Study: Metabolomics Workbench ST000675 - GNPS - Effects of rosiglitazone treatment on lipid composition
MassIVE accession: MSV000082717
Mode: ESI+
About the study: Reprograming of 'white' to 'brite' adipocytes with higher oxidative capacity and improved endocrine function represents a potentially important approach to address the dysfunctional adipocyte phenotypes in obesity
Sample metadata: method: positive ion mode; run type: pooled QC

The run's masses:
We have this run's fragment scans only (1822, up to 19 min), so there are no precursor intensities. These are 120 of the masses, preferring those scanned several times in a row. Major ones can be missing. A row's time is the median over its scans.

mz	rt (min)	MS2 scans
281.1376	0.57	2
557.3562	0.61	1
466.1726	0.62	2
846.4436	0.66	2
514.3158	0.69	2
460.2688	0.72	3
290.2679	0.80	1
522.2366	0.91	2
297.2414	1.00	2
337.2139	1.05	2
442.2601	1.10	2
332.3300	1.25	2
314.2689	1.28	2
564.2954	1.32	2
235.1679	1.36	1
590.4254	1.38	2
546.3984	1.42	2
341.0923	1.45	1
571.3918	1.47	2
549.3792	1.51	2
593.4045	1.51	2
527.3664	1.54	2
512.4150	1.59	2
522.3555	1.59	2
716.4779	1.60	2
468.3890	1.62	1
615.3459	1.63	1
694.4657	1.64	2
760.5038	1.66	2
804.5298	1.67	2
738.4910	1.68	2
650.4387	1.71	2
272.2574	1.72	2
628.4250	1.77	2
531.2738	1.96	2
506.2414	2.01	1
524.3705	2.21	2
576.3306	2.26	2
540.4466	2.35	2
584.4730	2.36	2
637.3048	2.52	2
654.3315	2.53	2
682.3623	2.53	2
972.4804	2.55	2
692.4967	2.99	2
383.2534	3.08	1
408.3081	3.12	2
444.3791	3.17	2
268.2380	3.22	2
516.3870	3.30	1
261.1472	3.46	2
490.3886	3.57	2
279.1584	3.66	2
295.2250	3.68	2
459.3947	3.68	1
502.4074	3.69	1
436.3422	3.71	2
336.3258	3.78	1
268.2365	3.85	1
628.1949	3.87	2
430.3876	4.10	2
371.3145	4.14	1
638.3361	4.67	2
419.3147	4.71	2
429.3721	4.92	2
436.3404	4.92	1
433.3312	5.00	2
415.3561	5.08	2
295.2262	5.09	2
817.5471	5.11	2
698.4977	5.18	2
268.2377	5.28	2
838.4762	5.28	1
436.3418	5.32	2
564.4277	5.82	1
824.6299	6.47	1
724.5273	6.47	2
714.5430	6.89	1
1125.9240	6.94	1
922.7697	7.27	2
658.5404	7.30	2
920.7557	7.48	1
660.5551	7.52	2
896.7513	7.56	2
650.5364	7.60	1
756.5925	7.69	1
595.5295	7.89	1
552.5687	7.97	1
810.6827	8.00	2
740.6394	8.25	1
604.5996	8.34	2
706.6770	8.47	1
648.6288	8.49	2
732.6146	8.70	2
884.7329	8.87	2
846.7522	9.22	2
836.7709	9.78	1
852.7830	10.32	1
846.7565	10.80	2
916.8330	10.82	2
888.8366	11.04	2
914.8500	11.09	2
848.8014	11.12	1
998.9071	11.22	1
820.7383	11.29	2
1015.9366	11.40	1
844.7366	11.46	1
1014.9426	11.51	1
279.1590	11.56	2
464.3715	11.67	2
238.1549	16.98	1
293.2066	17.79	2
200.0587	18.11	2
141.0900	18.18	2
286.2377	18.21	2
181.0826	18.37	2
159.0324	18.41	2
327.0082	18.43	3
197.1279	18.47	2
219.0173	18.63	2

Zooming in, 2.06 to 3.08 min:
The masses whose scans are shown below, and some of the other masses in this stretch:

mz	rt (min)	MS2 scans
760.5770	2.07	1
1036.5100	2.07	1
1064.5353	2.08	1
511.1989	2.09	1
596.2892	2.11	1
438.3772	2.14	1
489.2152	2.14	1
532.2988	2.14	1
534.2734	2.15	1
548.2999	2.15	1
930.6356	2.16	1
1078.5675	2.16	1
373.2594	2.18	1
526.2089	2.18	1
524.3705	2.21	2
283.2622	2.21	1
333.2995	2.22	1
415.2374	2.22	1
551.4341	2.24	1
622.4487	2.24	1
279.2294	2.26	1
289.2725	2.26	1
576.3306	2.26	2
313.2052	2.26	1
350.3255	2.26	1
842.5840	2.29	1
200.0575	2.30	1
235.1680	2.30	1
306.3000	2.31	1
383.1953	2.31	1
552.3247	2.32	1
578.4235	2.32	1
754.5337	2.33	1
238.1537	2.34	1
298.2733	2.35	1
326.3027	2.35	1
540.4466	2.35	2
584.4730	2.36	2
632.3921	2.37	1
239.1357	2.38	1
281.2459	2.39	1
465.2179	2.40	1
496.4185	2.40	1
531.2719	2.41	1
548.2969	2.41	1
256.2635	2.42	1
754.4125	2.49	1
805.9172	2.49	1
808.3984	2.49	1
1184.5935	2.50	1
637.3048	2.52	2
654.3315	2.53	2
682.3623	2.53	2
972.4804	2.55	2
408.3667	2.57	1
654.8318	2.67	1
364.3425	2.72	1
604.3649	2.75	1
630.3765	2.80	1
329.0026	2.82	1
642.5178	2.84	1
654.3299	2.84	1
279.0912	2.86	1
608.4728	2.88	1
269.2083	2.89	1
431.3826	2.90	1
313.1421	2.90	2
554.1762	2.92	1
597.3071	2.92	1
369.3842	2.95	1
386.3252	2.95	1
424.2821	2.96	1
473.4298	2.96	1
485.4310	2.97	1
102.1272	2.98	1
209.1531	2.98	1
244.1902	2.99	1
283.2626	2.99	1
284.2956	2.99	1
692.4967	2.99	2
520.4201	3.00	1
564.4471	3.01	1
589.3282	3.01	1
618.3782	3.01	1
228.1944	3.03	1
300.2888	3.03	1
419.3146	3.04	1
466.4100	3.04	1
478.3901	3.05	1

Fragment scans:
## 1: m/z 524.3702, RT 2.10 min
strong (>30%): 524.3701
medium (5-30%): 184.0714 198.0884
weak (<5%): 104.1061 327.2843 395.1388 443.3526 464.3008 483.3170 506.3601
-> Composition C26H55NO7P+; not identified further. Likely class: Glycerophospholipids.
Fragment ions:
  104.1061 = C5H14NO+
  198.0884 = C6H17NO4P+
  506.3601 = C26H53NO6P+
  524.3701 = C26H55NO7P+ precursor

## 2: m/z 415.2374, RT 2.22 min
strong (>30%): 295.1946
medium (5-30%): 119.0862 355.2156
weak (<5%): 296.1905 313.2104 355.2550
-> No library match. Tentative formulas, best first: C19H35N4O4S+ 0.10. Losses from the precursor: C2H4O2 to 355.2156. Small ions: 119.0862 C9H11+.

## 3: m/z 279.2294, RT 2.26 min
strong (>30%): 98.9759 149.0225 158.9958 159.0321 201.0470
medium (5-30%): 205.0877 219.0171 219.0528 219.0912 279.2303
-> Tentative composition C16H32NaO2+. This ion alone may not settle the call. Some main peaks are unassigned, so the spectrum may be mixed.

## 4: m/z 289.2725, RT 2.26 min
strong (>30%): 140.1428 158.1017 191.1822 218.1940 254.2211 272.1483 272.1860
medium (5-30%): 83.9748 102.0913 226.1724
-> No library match. No confident formula.

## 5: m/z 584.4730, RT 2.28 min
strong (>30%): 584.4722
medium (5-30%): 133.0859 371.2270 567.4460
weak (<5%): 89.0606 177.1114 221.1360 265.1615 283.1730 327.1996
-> Tentatively CCCCCCCCCCCCCCOCCOCCOCCOCCOCCOCCOCCOCCO or a related isomer (C30H62O9, [M+NH4]+). Likely class: Organooxygen compounds.
Chance of each structure for C30H62O9 [M+NH4]+:
  CCCCCCCCCCCCCCOCCOCCOCCOCCOCCOCCOCCOCCO (0.39)
  CCCCCCCCCCCCC(C)OCCOCCOCCOCCOCCOCCOCCOCCO (in silico) (0.05)
  other (0.56)
Fragment ions:
  89.0606 = C4H9O2+
  133.0859 = C6H13O3+
  177.1114 = C8H17O4+
  327.1996 = C14H31O8+
  371.2270 = C16H35O9+
  567.4460 = C30H63O9+
  584.4722 = C30H66NO9+ precursor

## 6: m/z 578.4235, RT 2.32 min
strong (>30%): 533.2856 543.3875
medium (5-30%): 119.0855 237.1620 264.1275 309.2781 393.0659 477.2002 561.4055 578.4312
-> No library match. No confident formula. Losses from the precursor: H2O + NH3 to 543.3875. Small ions: 119.0855 C9H11+.

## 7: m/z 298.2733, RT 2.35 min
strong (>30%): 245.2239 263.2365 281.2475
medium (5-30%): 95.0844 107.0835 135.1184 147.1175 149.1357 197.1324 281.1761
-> Composition C18H36NO2+; not identified further.
Fragment ions:
  95.0844 = C7H11+
  135.1184 = C10H15+
  147.1175 = C11H15+
  263.2365 = C18H31O+
  281.2475 = C18H33O2+

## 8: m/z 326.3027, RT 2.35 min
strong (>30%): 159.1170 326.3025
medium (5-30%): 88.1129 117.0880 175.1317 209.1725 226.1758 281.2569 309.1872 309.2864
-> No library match. No confident formula. Small ions: 88.1129 C5H14N+.

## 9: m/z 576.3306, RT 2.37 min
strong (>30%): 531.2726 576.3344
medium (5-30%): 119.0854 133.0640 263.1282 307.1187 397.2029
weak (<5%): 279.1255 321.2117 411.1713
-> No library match. No confident formula. Losses from the precursor: C2H7N to 531.2726. Small ions: 119.0854 C9H11+.

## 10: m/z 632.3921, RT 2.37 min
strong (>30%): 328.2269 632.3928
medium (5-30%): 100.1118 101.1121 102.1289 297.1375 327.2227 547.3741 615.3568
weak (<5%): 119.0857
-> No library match. Tentative formulas, best first: C32H59NO9P+ 0.09. Small ions: 119.0857 C9H11+, 102.1289 C6H16N+, 100.1118 C6H14N+.

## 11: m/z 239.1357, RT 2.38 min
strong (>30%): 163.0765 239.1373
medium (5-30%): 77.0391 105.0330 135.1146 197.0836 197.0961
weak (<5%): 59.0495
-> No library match. No confident formula. Small ions: 59.0495 C3H7O+.

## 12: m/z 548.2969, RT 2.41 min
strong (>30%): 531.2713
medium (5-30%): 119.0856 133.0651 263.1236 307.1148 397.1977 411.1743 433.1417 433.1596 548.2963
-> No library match. Tentative formulas, best first: C28H42N3O8+ 0.56; C29H46N3O3S2+ 0.09. Under C28H42N3O8+: fragments: 531.2713 C28H39N2O8+, 433.1596 C21H25N2O8+, 411.1743 C19H27N2O8+, 397.1977 C19H29N2O7+, 307.1148 C11H19N2O8+, 263.1236 C10H19N2O6+, 133.0651 C9H9O+, 119.0856 C9H11+. Losses from the precursor: NH3 to 531.2713.

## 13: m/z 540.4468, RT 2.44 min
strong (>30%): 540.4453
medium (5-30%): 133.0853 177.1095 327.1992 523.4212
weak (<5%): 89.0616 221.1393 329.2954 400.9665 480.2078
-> Likely formula C28H58O8 ([M+NH4]+, ion C28H62NO8+).
Chance of each structure for C28H58O8 [M+NH4]+:
  CCCCCCCCCCCCCCOCCOCCOCCOCCOCCOCCOCCO (0.26)
  CCCCCCCCCCCCC(C)OCCOCCOCCOCCOCCOCCOCCO (in silico) (0.06)
  other (0.68)
Fragment ions:
  327.1992 = C14H31O8+
  523.4212 = C28H59O8+
  540.4453 = C28H62NO8+ precursor

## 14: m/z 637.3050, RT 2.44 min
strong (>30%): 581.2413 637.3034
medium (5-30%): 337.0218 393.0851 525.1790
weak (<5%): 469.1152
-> Tentative composition C33H51O8P2+. This ion alone may not settle the call.
Fragment ions:
  393.0851 = C15H23O8P2+
  469.1152 = C21H27O8P2+
  525.1790 = C25H35O8P2+
  581.2413 = C29H43O8P2+
  637.3034 = C33H51O8P2+ precursor

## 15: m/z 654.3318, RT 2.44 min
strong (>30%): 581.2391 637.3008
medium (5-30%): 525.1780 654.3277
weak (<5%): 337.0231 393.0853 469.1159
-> Tentative composition C33H54NO8P2+.

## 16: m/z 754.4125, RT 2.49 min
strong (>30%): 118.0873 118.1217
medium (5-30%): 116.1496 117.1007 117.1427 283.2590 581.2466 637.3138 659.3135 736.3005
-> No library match. No confident formula. Small ions: 118.1217 C6H16NO+, 118.0873 C5H12NO2+.

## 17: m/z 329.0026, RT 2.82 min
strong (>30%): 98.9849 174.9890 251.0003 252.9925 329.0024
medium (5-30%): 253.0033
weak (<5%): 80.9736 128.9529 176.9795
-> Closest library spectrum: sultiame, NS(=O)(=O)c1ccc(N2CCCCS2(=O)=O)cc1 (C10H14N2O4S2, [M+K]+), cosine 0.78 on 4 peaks; too weak to name it. No confident formula.

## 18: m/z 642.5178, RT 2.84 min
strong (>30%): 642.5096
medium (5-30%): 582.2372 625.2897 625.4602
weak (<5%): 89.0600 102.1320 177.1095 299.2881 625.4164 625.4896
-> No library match. No confident formula. Losses from the precursor: NH3 to 625.4896. Small ions: 89.0600 C4H9O2+.

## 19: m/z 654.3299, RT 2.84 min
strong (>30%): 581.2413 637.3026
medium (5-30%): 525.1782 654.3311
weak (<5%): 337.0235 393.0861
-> Tentative composition C33H54NO8P2+.
Chance of each structure for C33H50O8P2 [M+NH4]+:
  CC(C)(C)c1ccc(OP2(=O)OCC3(CO2)COP(=O)(Oc2ccc(C(C)(C)C)cc2C(C)(C)C)OC3)c(C(C)(C)C)c1 (0.38)
  other (0.62)
Fragment ions:
  525.1782 = C25H35O8P2+
  581.2413 = C29H43O8P2+
  637.3026 = C33H51O8P2+
  654.3311 = C33H54NO8P2+ precursor

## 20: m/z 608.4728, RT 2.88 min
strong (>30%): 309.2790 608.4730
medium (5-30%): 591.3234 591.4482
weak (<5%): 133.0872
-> Likely formula C32H62O9 ([M+NH4]+, ion C32H66NO9+). Likely class: Fatty Acyls.
Chance of each structure for C32H62O9 [M+NH4]+:
  CCCCCCCCC=CCCCCCCCC(=O)OCCOCCOCCOCCOCCOCCOCCO (in silico) (0.16)
  other (0.84)
Fragment ions:
  309.2790 = C20H37O2+
  591.4482 = C32H63O9+
  608.4730 = C32H66NO9+ precursor

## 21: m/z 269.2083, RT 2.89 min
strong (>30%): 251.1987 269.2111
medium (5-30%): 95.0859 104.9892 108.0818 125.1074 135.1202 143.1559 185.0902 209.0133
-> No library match. Tentative formulas, best first: C12H25N6O+ 0.17. Losses from the precursor: H2O to 251.1987. Small ions: 143.1559 C8H19N2+.

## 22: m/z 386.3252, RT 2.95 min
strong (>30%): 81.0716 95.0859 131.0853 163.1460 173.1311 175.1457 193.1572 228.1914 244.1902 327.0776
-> Composition C22H44NO4+; not identified further. This scan alone may not settle the call.

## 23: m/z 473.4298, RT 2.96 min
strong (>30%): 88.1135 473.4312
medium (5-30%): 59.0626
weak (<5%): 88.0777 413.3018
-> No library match. Tentative formulas, best first: C27H57N2O4+ 0.32. Small ions: 88.1135 C5H14N+.

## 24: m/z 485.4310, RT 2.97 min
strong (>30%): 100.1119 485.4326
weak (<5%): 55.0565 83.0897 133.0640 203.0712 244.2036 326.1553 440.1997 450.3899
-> Tentative composition C28H57N2O4+.
Fragment ions:
  100.1119 = C6H14N+
  133.0640 = C9H9O+
  485.4326 = C28H57N2O4+ precursor

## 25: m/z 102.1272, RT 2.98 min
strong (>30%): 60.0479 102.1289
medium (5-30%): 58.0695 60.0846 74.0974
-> Tentative composition C6H16N+.

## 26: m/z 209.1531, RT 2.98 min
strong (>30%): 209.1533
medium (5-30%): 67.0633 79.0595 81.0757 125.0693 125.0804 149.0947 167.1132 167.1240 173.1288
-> Tentative composition C13H21O2+. This ion alone may not settle the call.

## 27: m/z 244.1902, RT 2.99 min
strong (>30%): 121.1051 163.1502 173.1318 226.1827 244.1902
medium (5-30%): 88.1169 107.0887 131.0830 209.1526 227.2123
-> Composition C13H26NO3+; not identified further. Some main peaks are unassigned, so the spectrum may be mixed.

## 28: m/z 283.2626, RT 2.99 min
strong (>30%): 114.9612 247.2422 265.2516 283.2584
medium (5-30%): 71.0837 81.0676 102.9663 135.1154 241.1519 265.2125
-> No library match. No confident formula. Losses from the precursor: H2O to 265.2516, 2 H2O to 247.2422.

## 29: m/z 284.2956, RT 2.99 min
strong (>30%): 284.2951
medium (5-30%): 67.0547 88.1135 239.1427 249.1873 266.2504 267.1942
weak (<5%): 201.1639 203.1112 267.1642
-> Tentative composition C18H38NO+. This scan alone may not settle the call.

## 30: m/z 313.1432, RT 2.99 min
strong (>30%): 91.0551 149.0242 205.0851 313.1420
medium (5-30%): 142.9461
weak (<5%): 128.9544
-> Likely Benzyl butyl phthalate, CCCCOC(=O)c1ccccc1C(=O)OCc1ccccc1 or a close isomer (C19H20O4, [M+H]+). Likely class: Benzene and substituted derivatives.
Chance of each structure for C19H20O4 [M+H]+:
  Benzyl butyl phthalate, CCCCOC(=O)c1ccccc1C(=O)OCc1ccccc1 (0.45)
  other (0.55)
Fragment ions:
  91.0551 = C7H7+
  149.0242 = C8H5O3+
  205.0851 = C12H13O3+
  313.1420 = C19H21O4+ precursor

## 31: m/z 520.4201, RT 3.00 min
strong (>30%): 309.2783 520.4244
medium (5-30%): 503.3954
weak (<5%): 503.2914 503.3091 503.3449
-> Composition C28H58NO7+; not identified further. This scan alone may not settle the call. Some main peaks are unassigned, so the spectrum may be mixed.

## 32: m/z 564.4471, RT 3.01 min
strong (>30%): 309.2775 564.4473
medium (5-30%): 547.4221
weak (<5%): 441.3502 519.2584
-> Likely CCCCCCCCC=CCCCCCCCC(=O)OCCOCCOCCOCCOCCOCCO or a close isomer (C30H58O8, [M+NH4]+). Likely class: Fatty Acyls.
Fragment ions:
  309.2775 = C20H37O2+
  547.4221 = C30H59O8+
  564.4473 = C30H62NO8+ precursor

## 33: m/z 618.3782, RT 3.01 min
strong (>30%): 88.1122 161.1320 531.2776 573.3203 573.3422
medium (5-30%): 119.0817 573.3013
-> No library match. No confident formula. Losses from the precursor: C2H7N to 573.3203. Small ions: 88.1122 C5H14N+.

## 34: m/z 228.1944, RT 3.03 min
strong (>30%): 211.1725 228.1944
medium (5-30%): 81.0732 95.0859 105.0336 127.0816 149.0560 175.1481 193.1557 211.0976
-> Composition C13H26NO2+; not identified further. This scan alone may not settle the call.

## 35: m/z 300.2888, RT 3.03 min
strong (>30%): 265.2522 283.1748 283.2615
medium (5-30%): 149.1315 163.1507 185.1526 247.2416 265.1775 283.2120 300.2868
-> A weak lead: FA 18:1, C18H34O2, [M+NH4]+.
Fragment ions:
  149.1315 = C11H17+
  185.1526 = C11H21O2+
  247.2416 = C18H31+
  265.2522 = C18H33O+
  283.2615 = C18H35O2+
  300.2868 = C18H38NO2+ precursor

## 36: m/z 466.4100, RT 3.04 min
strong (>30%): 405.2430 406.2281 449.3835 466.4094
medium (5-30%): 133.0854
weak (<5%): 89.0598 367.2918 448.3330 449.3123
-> Likely formula C25H52O6 ([M+NH4]+, ion C25H56NO6+). This scan alone may not settle the call.
Chance of each structure for C25H52O6 [M+NH4]+:
  CCCCCCCCCCCCCCCOCCOCCOCCOCCOCCO (0.36)
  CC(C)CCCC(C)CCCC(C)CCOCCOCCOCCOCCOCCO (0.04)
  other (0.60)
Fragment ions:
  449.3835 = C25H53O6+
  466.4094 = C25H56NO6+ precursor

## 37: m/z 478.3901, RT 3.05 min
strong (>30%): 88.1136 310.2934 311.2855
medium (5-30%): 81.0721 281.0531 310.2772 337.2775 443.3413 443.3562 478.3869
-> Tentative composition C29H52NO4+. This scan alone may not settle the call.

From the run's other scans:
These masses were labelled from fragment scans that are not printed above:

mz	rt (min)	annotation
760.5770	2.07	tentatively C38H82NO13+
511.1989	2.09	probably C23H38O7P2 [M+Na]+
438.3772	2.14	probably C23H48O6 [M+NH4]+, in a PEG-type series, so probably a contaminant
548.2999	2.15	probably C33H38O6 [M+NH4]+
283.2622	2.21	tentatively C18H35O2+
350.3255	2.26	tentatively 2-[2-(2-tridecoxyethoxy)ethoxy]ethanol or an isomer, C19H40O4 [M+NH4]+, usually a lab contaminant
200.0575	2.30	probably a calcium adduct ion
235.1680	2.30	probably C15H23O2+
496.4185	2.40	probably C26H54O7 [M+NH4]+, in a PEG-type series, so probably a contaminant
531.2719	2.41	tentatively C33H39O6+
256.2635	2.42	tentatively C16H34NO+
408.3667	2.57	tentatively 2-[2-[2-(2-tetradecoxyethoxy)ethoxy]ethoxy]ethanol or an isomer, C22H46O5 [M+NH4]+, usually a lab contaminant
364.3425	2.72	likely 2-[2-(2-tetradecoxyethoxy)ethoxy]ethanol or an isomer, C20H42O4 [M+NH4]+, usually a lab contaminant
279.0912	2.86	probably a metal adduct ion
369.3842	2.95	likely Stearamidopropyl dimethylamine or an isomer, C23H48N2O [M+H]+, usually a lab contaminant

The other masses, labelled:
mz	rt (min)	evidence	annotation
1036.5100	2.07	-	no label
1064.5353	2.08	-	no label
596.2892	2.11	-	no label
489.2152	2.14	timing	probably [M+H]+ of the molecule that gives 511.1989 (C23H38O7P2)
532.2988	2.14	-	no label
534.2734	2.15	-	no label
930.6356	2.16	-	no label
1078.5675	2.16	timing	probably [2M+NH4]+ of the molecule that gives 548.2999 (C33H38O6)
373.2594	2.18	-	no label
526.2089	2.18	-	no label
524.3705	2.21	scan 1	C26H55NO7P+
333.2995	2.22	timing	probably [M+H]+ of the molecule that gives 350.3255 (tentatively 2-[2-(2-tridecoxyethoxy)ethoxy]ethanol or an isomer), usually a lab contaminant
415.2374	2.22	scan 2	no label
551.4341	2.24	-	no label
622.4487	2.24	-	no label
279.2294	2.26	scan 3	tentatively C16H32NaO2+ (the spectrum may be mixed)
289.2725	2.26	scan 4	no label
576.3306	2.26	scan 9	no label
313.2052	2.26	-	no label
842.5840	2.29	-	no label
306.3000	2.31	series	likely an ethoxylated polymer, one of a series 44.026 Da apart in neutral mass
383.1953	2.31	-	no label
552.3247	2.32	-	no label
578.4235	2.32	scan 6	no label
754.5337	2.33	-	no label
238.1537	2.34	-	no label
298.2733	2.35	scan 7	C18H36NO2+
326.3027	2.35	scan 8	no label
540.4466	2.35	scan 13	probably C28H58O8 [M+NH4]+, in a PEG-type series, so probably a contaminant
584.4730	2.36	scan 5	tentatively CCCCCCCCCCCCCCOCCOCCOCCOCCOCCOCCOCCOCCO or an isomer, C30H62O9 [M+NH4]+, usually a lab contaminant
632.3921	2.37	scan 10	no label
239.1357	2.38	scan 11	no label
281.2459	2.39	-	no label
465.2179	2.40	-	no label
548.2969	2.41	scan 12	no label
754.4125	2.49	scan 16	no label
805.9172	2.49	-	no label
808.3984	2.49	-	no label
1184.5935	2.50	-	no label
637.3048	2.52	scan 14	tentatively C33H51O8P2+
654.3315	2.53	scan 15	tentatively C33H54NO8P2+
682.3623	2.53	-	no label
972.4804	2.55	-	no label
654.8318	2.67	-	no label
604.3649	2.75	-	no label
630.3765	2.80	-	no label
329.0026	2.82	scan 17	no label
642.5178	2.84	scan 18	no label
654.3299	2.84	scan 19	tentatively C33H54NO8P2+
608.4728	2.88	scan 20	probably C32H62O9 [M+NH4]+, in a PEG-type series, so probably a contaminant
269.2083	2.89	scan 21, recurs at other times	no label (perhaps background, or a peak's tail)
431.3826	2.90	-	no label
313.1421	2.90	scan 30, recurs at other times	likely Benzyl butyl phthalate or an isomer, C19H20O4 [M+H]+, usually a lab contaminant (perhaps background, or a peak's tail)
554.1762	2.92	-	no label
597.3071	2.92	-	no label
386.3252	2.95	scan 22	probably C22H44NO4+
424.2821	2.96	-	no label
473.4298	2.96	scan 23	no label
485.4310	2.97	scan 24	tentatively C28H57N2O4+
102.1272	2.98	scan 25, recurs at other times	tentatively C6H16N+ (perhaps background, or a peak's tail)
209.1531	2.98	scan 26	tentatively C13H21O2+
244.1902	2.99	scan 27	probably C13H26NO3+ (the spectrum may be mixed)
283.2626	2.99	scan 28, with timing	probably [M+H]+ of the molecule that gives 300.2888 (tentatively FA 18:1)
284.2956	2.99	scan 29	tentatively C18H38NO+
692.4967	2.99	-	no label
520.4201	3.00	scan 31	probably C28H58NO7+ (the spectrum may be mixed), in a PEG-type series, so probably a contaminant
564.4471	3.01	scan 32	likely CCCCCCCCC=CCCCCCCCC(=O)OCCOCCOCCOCCOCCOCCO or an isomer, C30H58O8 [M+NH4]+, usually a lab contaminant
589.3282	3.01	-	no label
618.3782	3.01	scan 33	no label
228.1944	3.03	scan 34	probably C13H26NO2+
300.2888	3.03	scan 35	tentatively FA 18:1, C18H34O2 [M+NH4]+
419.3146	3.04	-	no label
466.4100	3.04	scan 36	probably C25H52O6 [M+NH4]+
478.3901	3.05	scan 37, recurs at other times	tentatively C29H52NO4+ (perhaps background, or a peak's tail)

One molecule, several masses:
- At 2.09 min, 2 masses probably come from one molecule, C23H38O7P2: 511.1989 [M+Na]+ and 489.2152 [M+H]+.
- At 2.15 min, 2 masses probably come from one molecule, C33H38O6: 548.2999 [M+NH4]+ and 1078.5675 [2M+NH4]+.
- At 2.26 min, 2 masses probably come from one molecule, tentatively 2-[2-(2-tridecoxyethoxy)ethoxy]ethanol or an isomer (C19H40O4), usually a lab contaminant: 350.3255 [M+NH4]+ and 333.2995 [M+H]+.
- At 3.03 min, 2 masses probably come from one molecule, tentatively FA 18:1 (C18H34O2): 300.2888 [M+NH4]+ and 283.2626 [M+H]+.